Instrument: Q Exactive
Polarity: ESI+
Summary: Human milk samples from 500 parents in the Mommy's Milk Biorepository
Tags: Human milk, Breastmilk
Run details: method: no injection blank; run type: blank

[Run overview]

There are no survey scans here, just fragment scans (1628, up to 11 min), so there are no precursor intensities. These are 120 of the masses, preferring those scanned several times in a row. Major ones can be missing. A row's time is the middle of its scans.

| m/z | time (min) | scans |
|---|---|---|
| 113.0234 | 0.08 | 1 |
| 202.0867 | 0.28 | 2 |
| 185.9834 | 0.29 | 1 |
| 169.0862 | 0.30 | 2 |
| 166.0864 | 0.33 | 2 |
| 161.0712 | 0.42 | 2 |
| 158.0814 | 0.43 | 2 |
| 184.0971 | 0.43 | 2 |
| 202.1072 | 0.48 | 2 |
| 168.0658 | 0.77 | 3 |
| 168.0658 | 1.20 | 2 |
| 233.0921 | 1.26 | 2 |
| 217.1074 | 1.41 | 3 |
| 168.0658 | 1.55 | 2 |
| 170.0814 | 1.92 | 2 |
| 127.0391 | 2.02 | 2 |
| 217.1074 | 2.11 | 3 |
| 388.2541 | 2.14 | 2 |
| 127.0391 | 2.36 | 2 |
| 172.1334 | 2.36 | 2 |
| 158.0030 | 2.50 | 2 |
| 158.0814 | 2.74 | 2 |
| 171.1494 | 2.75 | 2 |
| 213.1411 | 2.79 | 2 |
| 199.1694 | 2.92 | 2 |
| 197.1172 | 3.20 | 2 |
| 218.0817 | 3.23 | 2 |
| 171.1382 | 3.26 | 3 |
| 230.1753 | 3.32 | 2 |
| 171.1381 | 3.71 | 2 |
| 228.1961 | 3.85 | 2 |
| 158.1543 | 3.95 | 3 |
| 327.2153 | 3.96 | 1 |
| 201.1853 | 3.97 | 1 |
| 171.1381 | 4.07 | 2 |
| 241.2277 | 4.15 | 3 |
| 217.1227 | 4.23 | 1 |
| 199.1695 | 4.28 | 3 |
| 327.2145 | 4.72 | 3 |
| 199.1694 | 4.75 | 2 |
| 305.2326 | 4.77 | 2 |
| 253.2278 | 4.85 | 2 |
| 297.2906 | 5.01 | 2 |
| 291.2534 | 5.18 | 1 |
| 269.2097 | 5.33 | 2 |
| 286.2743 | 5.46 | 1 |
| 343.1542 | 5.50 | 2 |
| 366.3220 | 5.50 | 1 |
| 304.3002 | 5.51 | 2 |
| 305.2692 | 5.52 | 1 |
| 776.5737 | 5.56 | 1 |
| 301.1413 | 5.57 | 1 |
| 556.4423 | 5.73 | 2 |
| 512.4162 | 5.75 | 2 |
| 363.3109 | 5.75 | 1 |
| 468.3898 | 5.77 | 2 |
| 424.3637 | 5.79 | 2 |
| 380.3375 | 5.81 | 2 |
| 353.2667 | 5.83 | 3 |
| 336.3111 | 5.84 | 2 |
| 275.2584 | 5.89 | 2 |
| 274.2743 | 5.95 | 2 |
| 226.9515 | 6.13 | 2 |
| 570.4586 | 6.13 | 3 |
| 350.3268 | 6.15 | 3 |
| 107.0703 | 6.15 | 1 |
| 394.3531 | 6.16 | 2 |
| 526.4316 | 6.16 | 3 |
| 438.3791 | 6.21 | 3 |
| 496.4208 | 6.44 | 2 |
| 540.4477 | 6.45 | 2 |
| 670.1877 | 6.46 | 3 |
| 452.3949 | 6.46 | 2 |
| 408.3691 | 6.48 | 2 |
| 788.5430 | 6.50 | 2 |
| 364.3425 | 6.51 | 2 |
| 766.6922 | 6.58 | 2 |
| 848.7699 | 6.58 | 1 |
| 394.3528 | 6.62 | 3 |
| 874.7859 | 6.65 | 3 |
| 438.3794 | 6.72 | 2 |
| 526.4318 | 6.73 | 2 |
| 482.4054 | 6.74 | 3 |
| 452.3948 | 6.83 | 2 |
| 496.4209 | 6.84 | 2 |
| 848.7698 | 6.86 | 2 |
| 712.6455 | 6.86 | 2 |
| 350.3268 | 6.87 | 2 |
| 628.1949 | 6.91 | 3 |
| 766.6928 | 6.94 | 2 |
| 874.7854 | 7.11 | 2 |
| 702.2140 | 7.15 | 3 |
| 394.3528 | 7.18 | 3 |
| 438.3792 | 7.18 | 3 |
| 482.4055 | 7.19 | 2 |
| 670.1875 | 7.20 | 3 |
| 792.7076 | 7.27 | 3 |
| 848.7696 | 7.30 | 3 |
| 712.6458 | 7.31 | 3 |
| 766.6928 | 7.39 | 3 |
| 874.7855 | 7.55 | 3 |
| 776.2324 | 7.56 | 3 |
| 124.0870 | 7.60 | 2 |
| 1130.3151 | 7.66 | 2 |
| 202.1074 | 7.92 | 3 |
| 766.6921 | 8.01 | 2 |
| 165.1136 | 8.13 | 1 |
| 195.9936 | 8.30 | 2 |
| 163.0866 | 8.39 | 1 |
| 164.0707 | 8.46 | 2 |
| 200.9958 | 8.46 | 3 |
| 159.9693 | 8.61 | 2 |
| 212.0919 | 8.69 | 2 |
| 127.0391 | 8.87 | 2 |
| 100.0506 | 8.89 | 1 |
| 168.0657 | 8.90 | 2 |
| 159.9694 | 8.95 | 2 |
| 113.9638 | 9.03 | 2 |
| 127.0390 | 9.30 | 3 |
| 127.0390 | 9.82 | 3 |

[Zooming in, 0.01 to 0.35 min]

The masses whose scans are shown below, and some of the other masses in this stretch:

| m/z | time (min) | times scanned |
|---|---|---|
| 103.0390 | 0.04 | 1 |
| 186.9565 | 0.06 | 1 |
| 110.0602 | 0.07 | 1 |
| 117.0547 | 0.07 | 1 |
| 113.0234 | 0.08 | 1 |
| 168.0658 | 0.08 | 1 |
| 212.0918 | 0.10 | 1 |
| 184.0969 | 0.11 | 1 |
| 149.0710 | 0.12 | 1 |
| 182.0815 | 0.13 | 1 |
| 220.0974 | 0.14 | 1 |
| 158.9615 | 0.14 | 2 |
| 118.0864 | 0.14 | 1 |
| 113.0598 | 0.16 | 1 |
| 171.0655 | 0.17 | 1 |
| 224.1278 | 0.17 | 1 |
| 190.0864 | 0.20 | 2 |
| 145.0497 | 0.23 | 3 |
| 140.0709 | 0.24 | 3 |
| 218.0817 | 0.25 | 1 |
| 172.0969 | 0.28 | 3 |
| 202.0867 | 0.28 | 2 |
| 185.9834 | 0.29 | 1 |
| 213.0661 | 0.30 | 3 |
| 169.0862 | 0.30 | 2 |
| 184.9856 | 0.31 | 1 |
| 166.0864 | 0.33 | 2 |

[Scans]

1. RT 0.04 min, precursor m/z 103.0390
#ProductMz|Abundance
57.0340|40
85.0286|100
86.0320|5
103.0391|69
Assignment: Ion formula probably C4H7O3+. Confidence 0.58.
Assigned peaks:
m/z 57.0340 C3H5O+ loss of CH2O2
m/z 85.0286 C4H5O2+ loss of H2O
m/z 103.0391 C4H7O3+ (precursor)

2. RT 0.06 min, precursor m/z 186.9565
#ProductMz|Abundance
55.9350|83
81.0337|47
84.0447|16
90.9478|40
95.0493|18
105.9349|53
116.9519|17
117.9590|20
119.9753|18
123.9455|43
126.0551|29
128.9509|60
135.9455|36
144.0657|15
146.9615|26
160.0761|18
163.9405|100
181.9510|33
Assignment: Reads as inorganic or metal-containing ion. Confidence 0.80.

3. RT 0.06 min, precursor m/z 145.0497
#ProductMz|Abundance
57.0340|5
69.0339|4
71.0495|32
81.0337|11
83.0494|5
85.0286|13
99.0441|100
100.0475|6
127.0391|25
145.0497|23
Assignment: Level 3: related to the [M+H-H2O]+ ion of Monomethyl glutaric acid, COC(=O)CCCC(=O)O, with +O (+15.9949 Da). That gives C6H9O4+. Probably an extra oxygen (hydroxylated or oxidized form); the site is not known. Treat the relationship as a lead only.
Assigned peaks:
m/z 57.0340 C3H5O+ loss of C3H4O3
m/z 69.0339 C4H5O+ loss of C2H4O3
m/z 71.0495 C4H7O+ loss of C2H2O3
m/z 81.0337 C5H5O+ loss of CH2O2 + H2O
m/z 83.0494 C5H7O+ loss of CH2O3
m/z 85.0286 C4H5O2+ loss of C2H4O2
m/z 99.0441 C5H7O2+ loss of CH2O2
m/z 127.0391 C6H7O3+ loss of H2O
m/z 145.0497 C6H9O4+ (precursor)

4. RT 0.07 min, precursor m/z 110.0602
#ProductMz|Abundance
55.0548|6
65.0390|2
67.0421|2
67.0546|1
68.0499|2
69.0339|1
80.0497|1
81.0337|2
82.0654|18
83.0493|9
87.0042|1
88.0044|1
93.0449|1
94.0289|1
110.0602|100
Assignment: The ion is C6H8NO+. Confidence 0.95.
Assigned peaks:
m/z 55.0548 C4H7+ loss of C2HNO
m/z 65.0390 C5H5+ loss of CH3NO
m/z 67.0546 C5H7+ loss of HNCO
m/z 68.0499 C4H6N+ loss of C2H2O
m/z 69.0339 C4H5O+ loss of C2H3N
m/z 80.0497 C5H6N+ loss of CH2O
m/z 81.0337 C5H5O+ loss of CH3N
m/z 82.0654 C5H8N+ loss of CO
m/z 83.0493 C5H7O+ loss of HCN
m/z 94.0289 C5H4NO+ loss of CH4
m/z 110.0602 C6H8NO+ (precursor)

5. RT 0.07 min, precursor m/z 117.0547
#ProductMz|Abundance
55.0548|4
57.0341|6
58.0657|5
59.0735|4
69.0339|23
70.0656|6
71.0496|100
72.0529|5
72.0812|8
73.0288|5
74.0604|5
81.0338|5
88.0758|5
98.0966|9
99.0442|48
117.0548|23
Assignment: C5H9O3+; most likely C5H8O3 as [M+H]+. No structure assigned. Confidence 0.82.
Assigned peaks:
m/z 55.0548 C4H7+ loss of CH2O3
m/z 57.0341 C3H5O+ loss of C2H4O2
m/z 69.0339 C4H5O+ loss of CH4O2
m/z 71.0496 C4H7O+ loss of CH2O2
m/z 73.0288 C3H5O2+ loss of C2H4O
m/z 81.0338 C5H5O+ loss of 2 H2O
m/z 99.0442 C5H7O2+ loss of H2O
m/z 117.0548 C5H9O3+ (precursor)
Ranked candidates:
3,7-dioxabicyclo[4.1.0]heptan-5-ol, OC1COCC2OC12 as [M+H]+: 0.05
2,5-Anhydro-xylitol, OCC1OCC(O)C1O as [M+H-H2O]+: 0.04
2-(hydroxymethyl)-2,3-dihydrofuran-3-ol, OCC1OC=CC1O as [M+H]+: 0.04
2,6-dioxabicyclo[3.2.0]heptan-4-ol, OC1COC2COC12 as [M+H]+: 0.03
not listed: 0.84

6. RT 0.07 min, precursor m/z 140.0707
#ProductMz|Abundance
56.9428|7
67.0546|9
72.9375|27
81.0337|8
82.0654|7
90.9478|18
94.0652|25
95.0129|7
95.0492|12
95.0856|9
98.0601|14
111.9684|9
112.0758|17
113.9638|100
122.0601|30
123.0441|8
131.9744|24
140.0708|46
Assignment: C7H10NO2+; most likely C7H9NO2 as [M+H]+. No structure assigned. Some main peaks are unassigned, so the spectrum may be mixed.

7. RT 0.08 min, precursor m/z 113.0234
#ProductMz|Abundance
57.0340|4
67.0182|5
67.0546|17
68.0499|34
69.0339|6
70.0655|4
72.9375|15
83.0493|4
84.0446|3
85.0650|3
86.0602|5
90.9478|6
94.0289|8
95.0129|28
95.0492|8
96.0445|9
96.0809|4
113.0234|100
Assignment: Mass differences fit H2O to 95.0129, CO2 to 69.0339, CH2O2 to 67.0182. Fragments with one fitting formula: 95.0129 C5H3O2+, 69.0339 C4H5O+, 67.0182 C4H3O+, 57.0340 C3H5O+.

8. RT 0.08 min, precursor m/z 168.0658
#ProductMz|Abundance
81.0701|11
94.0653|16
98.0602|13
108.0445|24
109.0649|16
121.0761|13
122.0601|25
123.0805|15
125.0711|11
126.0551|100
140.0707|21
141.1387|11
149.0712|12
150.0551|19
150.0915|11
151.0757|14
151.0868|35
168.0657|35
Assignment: C8H10NO3+; most likely C8H9NO3 as [M+H]+. No structure assigned. Confidence 0.76.
Assigned peaks:
m/z 81.0701 C6H9+ loss of C2HNO3
m/z 94.0653 C6H8N+ loss of C2H2O3
m/z 98.0602 C5H8NO+ loss of C3H2O2
m/z 108.0445 C6H6NO+ loss of C2H4O2
m/z 109.0649 C7H9O+ loss of CHNO2
m/z 122.0601 C7H8NO+ loss of CH2O2
m/z 126.0551 C6H8NO2+ loss of C2H2O
m/z 140.0707 C7H10NO2+ loss of CO
m/z 150.0551 C8H8NO2+ loss of H2O
m/z 168.0657 C8H10NO3+ (precursor)
Ranked candidates for C8H9NO3 [M+H]+:
3-Hydroxyacetaminophen, CC(=O)Nc1ccc(O)c(O)c1: 0.22
not listed: 0.78

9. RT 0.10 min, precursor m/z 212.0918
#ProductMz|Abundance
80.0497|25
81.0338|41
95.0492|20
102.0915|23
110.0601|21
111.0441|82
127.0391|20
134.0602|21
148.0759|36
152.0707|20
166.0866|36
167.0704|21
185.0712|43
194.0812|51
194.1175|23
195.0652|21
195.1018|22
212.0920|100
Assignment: Mass differences fit H2O to 194.0812, CH2O2 to 166.0866, CH2O2 + H2O to 148.0759, C5H8O4 to 80.0497. Fragments with one fitting formula: 152.0707 C8H10NO2+, 127.0391 C6H7O3+, 111.0441 C6H7O2+, 110.0601 C6H8NO+, 102.0915 C5H12NO+, 95.0492 C6H7O+, 81.0338 C5H5O+, 80.0497 C5H6N+.

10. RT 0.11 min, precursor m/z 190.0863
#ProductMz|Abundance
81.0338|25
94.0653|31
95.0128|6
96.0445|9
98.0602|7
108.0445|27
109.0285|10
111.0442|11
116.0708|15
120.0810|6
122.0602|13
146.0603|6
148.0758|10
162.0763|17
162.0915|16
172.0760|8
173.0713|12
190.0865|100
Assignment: Ion formula probably C11H12NO2+. Confidence 0.67.
Assigned peaks:
m/z 81.0338 C5H5O+
m/z 94.0653 C6H8N+ loss of C5H4O2
m/z 95.0128 C5H3O2+ loss of C6H9N
m/z 96.0445 C5H6NO+ loss of C6H6O
m/z 98.0602 C5H8NO+ loss of C6H4O
m/z 108.0445 C6H6NO+ loss of C5H6O
m/z 109.0285 C6H5O2+ loss of C5H7N
m/z 111.0442 C6H7O2+ loss of C5H5N
m/z 120.0810 C8H10N+ loss of C3H2O2
m/z 122.0602 C7H8NO+ loss of C4H4O
m/z 146.0603 C9H8NO+ loss of C2H4O
m/z 148.0758 C9H10NO+ loss of C2H2O
m/z 162.0915 C10H12NO+ loss of CO
m/z 172.0760 C11H10NO+ loss of H2O
m/z 190.0865 C11H12NO2+ (precursor)

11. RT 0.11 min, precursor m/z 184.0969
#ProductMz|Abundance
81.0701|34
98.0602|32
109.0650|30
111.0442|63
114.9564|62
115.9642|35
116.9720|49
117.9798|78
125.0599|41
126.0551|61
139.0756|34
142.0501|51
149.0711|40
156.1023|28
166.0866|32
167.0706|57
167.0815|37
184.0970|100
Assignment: Mass differences fit NH3 to 167.0706, H2O to 166.0866, C3H6 to 142.0501, CH3NO to 139.0756. Fragments with one fitting formula: 156.1023 C8H14NO2+, 142.0501 C6H8NO3+, 126.0551 C6H8NO2+, 125.0599 C7H9O2+, 111.0442 C6H7O2+, 109.0650 C7H9O+, 98.0602 C5H8NO+, 81.0701 C6H9+.

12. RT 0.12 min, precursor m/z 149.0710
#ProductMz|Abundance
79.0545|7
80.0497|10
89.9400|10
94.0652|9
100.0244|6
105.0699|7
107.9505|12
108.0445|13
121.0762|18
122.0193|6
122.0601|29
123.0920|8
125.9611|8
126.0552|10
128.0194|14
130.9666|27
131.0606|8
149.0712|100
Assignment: The ion is C8H9N2O+.

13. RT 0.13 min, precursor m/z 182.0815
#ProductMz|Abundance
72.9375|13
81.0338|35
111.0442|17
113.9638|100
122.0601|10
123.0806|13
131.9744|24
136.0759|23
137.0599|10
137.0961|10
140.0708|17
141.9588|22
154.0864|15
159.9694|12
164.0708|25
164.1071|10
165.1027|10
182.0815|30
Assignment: The ion is C9H12NO3+.

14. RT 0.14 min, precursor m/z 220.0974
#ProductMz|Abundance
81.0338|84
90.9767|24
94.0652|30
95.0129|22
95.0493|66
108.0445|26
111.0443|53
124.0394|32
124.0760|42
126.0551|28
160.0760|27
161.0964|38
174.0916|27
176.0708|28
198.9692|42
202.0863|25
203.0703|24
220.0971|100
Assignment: The ion is C12H14NO3+. Confidence 0.96.
Assigned peaks:
m/z 81.0338 C5H5O+
m/z 94.0652 C6H8N+
m/z 95.0129 C5H3O2+
m/z 95.0493 C6H7O+
m/z 108.0445 C6H6NO+
m/z 111.0443 C6H7O2+
m/z 124.0394 C6H6NO2+ loss of C6H8O
m/z 124.0760 C7H10NO+ loss of C5H4O2
m/z 126.0551 C6H8NO2+ loss of C6H6O
m/z 160.0760 C10H10NO+ loss of C2H4O2
m/z 161.0964 C11H13O+ loss of CHNO2
m/z 174.0916 C11H12NO+ loss of CH2O2
m/z 176.0708 C10H10NO2+ loss of C2H4O
m/z 202.0863 C12H12NO2+ loss of H2O
m/z 203.0703 C12H11O3+ loss of NH3
m/z 220.0971 C12H14NO3+ (precursor)

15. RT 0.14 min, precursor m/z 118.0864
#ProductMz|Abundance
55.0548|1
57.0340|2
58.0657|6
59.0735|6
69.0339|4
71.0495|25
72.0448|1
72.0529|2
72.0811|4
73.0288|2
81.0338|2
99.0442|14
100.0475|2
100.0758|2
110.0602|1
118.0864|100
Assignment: The ion is C5H12NO2+. Confidence 0.99.
Assigned peaks:
m/z 55.0548 C4H7+ loss of CH5NO2
m/z 57.0340 C3H5O+ loss of C2H7NO
m/z 58.0657 C3H8N+ loss of C2H4O2
m/z 69.0339 C4H5O+
m/z 71.0495 C4H7O+ loss of CH5NO
m/z 72.0448 C3H6NO+ loss of C2H6O
m/z 72.0811 C4H10N+ loss of CH2O2
m/z 73.0288 C3H5O2+ loss of C2H7N
m/z 100.0758 C5H10NO+ loss of H2O
m/z 118.0864 C5H12NO2+ (precursor)

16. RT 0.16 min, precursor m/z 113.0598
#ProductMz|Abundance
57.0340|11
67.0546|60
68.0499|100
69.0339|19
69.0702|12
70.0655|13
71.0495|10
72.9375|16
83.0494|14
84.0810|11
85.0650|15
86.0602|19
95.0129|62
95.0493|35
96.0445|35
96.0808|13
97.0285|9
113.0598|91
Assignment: Mass differences fit H2O to 95.0493, CO to 85.0650, CH2O to 83.0494, CH2O2 to 67.0546. Fragments with one fitting formula: 97.0285 C5H5O2+, 95.0493 C6H7O+, 85.0650 C5H9O+, 83.0494 C5H7O+, 71.0495 C4H7O+, 69.0702 C5H9+, 69.0339 C4H5O+, 68.0499 C4H6N+, 67.0546 C5H7+, 57.0340 C3H5O+.

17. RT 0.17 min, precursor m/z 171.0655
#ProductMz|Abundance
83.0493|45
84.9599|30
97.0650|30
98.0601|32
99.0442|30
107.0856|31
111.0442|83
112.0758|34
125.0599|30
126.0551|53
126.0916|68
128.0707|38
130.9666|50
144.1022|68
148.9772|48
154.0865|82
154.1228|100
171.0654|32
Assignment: Mass differences fit CH2O2 to 125.0599, C2H4O2 to 111.0442, C2H2O3 to 97.0650. Fragments with one fitting formula: 126.0551 C6H8NO2+, 125.0599 C7H9O2+, 111.0442 C6H7O2+, 99.0442 C5H7O2+, 98.0601 C5H8NO+, 97.0650 C6H9O+, 83.0493 C5H7O+.

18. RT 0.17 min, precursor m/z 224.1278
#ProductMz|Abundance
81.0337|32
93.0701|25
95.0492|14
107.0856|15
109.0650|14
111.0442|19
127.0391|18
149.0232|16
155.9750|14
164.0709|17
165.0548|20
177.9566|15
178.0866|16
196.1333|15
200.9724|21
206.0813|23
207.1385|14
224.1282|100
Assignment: Ion formula probably C12H18NO3+. Confidence 0.85.
Assigned peaks:
m/z 81.0337 C5H5O+
m/z 93.0701 C7H9+
m/z 95.0492 C6H7O+
m/z 107.0856 C8H11+
m/z 109.0650 C7H9O+
m/z 111.0442 C6H7O2+
m/z 127.0391 C6H7O3+ loss of C6H11N
m/z 164.0709 C9H10NO2+ loss of C3H8O
m/z 165.0548 C9H9O3+ loss of C3H9N
m/z 178.0866 C10H12NO2+ loss of C2H6O
m/z 196.1333 C11H18NO2+ loss of CO
m/z 224.1282 C12H18NO3+ (precursor)

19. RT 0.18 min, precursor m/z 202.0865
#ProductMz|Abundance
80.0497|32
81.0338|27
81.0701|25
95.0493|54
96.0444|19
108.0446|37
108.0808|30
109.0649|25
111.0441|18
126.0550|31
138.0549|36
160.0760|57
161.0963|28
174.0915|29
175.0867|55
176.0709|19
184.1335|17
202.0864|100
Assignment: Ion formula probably C12H12NO2+. Confidence 0.62.
Assigned peaks:
m/z 80.0497 C5H6N+
m/z 81.0338 C5H5O+
m/z 81.0701 C6H9+
m/z 95.0493 C6H7O+
m/z 96.0444 C5H6NO+
m/z 108.0446 C6H6NO+ loss of C6H6O
m/z 109.0649 C7H9O+ loss of C5H3NO
m/z 111.0441 C6H7O2+ loss of C6H5N
m/z 126.0550 C6H8NO2+ loss of C6H4
m/z 138.0549 C7H8NO2+ loss of C5H4
m/z 160.0760 C10H10NO+ loss of C2H2O
m/z 174.0915 C11H12NO+ loss of CO
m/z 176.0709 C10H10NO2+ loss of C2H2
m/z 202.0864 C12H12NO2+ (precursor)

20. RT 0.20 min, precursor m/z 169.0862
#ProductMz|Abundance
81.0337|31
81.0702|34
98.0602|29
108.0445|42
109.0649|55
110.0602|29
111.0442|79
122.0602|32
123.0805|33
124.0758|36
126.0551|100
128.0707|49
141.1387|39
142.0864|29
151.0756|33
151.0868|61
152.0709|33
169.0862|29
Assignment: Ion formula probably C9H13O3+.

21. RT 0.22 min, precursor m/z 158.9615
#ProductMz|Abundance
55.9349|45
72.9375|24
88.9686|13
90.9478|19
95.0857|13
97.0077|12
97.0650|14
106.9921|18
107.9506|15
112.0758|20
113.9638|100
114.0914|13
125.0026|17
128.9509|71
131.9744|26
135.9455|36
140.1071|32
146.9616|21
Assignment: Reads as salt cluster ion. Confidence 0.80.

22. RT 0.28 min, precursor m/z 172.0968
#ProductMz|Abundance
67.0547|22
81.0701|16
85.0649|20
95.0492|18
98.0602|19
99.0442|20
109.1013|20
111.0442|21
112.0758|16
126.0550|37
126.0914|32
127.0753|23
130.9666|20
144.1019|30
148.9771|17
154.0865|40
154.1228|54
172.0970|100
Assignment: The ion is C8H14NO3+. Confidence 0.97.
Assigned peaks:
m/z 67.0547 C5H7+
m/z 81.0701 C6H9+ loss of C2H5NO3
m/z 85.0649 C5H9O+ loss of C3H5NO2
m/z 95.0492 C6H7O+ loss of C2H7NO2
m/z 98.0602 C5H8NO+ loss of C3H6O2
m/z 99.0442 C5H7O2+ loss of C3H7NO
m/z 111.0442 C6H7O2+ loss of C2H7NO
m/z 112.0758 C6H10NO+ loss of C2H4O2
m/z 126.0550 C6H8NO2+ loss of C2H6O
m/z 126.0914 C7H12NO+ loss of CH2O2
m/z 127.0753 C7H11O2+ loss of CH3NO
m/z 144.1019 C7H14NO2+ loss of CO
m/z 154.0865 C8H12NO2+ loss of H2O
m/z 172.0970 C8H14NO3+ (precursor)

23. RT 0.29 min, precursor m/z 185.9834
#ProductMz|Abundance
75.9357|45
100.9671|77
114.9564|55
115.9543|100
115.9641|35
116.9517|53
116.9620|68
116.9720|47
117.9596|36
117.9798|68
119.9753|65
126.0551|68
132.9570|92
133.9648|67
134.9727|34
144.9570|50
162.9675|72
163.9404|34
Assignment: Reads as inorganic or metal-containing ion. Confidence 0.80.

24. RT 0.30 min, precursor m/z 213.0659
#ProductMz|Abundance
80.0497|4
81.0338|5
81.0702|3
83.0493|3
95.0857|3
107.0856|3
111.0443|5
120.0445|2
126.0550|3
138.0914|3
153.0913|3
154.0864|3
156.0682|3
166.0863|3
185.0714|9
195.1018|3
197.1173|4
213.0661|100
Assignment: C12H9N2O2+; most likely C12H8N2O2 as [M+H]+. No structure assigned.

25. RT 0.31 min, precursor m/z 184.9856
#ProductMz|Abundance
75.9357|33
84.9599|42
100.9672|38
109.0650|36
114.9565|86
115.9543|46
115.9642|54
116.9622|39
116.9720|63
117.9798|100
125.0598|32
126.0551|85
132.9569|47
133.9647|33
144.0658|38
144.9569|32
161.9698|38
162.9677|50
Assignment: Reads as inorganic or metal-containing ion. This scan alone may not settle the call. Confidence 0.78.

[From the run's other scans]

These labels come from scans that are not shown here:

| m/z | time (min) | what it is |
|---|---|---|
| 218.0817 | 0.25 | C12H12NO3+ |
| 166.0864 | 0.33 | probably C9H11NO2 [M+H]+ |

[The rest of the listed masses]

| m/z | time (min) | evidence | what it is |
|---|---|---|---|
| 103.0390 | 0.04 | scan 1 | tentatively C4H7O3+ |
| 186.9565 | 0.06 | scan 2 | probably an inorganic or metal-containing ion |
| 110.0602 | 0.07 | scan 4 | C6H8NO+ |
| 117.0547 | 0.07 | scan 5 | probably C5H8O3 [M+H]+ |
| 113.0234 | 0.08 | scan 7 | unknown |
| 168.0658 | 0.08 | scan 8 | probably C8H9NO3 [M+H]+ |
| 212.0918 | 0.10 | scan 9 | unknown |
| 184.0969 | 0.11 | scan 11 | unknown |
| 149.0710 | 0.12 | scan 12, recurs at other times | probably C8H9N2O+ (perhaps background, or a peak's tail) |
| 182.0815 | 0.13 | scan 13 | probably C9H12NO3+ |
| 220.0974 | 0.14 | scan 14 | C12H14NO3+ |
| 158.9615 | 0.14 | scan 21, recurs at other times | probably a salt cluster ion (perhaps background, or a peak's tail) |
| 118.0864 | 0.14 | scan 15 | C5H12NO2+ |
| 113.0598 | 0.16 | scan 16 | unknown |
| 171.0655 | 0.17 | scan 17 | unknown |
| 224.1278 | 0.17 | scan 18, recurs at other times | tentatively C12H18NO3+ (perhaps background, or a peak's tail) |
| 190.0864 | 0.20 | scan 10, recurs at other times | tentatively C11H12NO2+ (perhaps background, or a peak's tail) |
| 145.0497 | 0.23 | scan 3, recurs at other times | C6H9O4+ (perhaps background, or a peak's tail) |
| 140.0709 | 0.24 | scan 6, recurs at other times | probably C7H9NO2 [M+H]+ (the spectrum may be mixed) (perhaps background, or a peak's tail) |
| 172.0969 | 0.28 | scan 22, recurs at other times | C8H14NO3+ (perhaps background, or a peak's tail) |
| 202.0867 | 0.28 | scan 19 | tentatively C12H12NO2+ |
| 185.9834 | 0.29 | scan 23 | probably an inorganic or metal-containing ion |
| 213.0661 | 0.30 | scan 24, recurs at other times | probably C12H8N2O2 [M+H]+ (perhaps background, or a peak's tail) |
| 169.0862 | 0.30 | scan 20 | tentatively C9H13O3+ |
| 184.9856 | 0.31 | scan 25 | probably an inorganic or metal-containing ion |